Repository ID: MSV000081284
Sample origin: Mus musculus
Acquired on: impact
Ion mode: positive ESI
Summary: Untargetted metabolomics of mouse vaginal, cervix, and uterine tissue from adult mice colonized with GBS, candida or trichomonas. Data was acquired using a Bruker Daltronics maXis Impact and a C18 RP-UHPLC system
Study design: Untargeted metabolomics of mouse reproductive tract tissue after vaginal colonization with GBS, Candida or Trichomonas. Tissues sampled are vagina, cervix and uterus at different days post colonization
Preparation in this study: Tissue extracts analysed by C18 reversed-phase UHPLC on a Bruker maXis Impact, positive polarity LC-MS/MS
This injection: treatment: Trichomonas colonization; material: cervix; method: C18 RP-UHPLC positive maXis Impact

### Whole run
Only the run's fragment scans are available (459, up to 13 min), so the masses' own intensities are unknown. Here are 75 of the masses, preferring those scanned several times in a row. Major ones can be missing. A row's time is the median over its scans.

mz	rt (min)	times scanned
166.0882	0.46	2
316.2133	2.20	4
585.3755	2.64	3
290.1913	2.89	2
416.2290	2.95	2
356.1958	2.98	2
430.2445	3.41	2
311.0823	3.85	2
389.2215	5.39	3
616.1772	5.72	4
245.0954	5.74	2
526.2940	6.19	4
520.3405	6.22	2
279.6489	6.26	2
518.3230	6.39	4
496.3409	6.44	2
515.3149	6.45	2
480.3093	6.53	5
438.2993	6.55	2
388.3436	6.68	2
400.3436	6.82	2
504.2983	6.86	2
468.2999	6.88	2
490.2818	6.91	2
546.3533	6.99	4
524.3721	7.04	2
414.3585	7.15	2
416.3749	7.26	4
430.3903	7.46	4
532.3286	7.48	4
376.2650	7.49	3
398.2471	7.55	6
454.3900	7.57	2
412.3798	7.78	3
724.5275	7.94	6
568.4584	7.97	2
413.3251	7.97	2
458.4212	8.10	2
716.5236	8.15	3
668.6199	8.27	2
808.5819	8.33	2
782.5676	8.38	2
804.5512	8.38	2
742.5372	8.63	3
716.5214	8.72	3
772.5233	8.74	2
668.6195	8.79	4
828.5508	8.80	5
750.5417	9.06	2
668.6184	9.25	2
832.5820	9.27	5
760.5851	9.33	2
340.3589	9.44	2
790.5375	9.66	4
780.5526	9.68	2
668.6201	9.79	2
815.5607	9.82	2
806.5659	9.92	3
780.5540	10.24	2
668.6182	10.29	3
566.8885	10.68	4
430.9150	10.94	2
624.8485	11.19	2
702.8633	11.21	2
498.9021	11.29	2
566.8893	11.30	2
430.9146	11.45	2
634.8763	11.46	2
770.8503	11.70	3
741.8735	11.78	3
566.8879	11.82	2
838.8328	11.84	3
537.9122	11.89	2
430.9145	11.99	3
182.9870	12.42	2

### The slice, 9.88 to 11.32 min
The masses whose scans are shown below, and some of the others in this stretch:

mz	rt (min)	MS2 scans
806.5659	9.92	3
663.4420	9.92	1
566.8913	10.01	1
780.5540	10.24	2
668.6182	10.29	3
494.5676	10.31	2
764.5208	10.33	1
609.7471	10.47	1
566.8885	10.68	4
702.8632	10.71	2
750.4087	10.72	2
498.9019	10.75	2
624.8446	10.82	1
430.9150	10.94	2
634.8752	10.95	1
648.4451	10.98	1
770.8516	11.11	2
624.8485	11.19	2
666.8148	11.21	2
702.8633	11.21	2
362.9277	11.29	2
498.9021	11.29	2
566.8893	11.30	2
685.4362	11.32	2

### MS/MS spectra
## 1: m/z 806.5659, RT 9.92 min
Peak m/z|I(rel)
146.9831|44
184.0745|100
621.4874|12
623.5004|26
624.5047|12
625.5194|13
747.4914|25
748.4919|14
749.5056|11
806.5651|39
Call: Tentative composition C44H82NNaO8P+. A better scan would help confirm this.
Peaks:
806.5651: C44H82NNaO8P+ (precursor)
146.9831: C2H5NaO4P+

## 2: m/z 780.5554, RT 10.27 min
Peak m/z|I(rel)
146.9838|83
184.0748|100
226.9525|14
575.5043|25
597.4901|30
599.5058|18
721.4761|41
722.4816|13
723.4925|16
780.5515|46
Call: Tentative composition C42H80NNaO8P+.
Peaks:
780.5515: C42H80NNaO8P+ (precursor)
599.5058: C37H68NaO4+
575.5043: C35H68NaO4+
146.9838: C2H5NaO4P+

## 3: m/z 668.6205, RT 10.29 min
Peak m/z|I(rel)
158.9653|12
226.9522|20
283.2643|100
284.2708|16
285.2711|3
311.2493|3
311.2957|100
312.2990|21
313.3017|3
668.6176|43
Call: Composition C41H82NO5+; not identified further.

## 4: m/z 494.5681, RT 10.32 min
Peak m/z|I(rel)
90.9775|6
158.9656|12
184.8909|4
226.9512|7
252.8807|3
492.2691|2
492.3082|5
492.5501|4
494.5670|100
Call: Likely inorganic or metal-containing ion.

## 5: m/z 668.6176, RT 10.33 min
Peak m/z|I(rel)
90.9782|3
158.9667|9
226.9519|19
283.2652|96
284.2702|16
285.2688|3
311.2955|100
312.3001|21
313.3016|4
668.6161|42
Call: Tentative composition C41H82NO5+. A better scan would help confirm this.

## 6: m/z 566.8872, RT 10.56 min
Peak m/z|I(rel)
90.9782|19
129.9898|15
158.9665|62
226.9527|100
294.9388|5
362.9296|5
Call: Likely salt cluster ion.

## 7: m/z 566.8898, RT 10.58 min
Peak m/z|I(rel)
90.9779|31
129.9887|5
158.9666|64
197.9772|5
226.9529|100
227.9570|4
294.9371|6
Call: Likely salt cluster ion.

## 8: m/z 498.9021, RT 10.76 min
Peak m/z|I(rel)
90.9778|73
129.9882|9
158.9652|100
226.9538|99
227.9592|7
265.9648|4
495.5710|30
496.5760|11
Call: Likely salt cluster ion.

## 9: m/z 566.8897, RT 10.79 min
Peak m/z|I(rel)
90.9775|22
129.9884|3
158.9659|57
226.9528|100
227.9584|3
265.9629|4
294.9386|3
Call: Likely salt cluster ion.

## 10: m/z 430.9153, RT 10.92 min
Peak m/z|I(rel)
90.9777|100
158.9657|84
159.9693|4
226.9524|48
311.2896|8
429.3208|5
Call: Likely salt cluster ion.

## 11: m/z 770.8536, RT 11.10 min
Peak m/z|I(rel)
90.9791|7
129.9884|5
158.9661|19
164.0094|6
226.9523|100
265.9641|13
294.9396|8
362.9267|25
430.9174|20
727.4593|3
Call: Likely salt cluster ion. A better scan would help confirm this.

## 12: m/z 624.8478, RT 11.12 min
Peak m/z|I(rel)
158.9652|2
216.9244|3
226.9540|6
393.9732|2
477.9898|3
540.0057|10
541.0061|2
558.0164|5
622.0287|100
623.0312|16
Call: Likely inorganic or metal-containing ion. A better scan would help confirm this.

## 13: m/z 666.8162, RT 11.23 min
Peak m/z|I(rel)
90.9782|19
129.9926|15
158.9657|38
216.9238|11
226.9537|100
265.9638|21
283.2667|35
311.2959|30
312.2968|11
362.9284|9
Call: Likely inorganic or metal-containing ion.

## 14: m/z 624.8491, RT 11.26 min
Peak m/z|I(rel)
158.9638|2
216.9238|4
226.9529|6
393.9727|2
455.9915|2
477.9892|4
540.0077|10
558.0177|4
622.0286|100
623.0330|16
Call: Likely inorganic or metal-containing ion. A better scan would help confirm this.

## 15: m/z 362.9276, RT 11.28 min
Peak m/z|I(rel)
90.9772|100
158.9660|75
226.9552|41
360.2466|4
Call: Likely salt cluster ion.

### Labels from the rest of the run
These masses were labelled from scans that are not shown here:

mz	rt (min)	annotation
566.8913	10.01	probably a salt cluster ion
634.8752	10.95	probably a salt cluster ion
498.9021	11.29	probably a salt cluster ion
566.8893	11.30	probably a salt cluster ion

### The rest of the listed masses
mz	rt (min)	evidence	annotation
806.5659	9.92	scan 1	tentatively C44H82NNaO8P+
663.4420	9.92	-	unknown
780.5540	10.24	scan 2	tentatively C42H80NNaO8P+
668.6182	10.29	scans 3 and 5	probably C41H82NO5+
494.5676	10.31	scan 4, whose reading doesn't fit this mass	unknown
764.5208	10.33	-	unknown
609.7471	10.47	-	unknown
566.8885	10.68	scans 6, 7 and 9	probably a salt cluster ion
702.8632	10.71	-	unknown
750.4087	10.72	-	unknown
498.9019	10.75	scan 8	probably a salt cluster ion
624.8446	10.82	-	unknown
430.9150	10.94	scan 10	probably a salt cluster ion
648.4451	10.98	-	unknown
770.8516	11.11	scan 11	probably a salt cluster ion
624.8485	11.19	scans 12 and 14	probably an inorganic or metal-containing ion
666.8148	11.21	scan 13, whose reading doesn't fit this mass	unknown
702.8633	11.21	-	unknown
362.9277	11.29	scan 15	probably a salt cluster ion
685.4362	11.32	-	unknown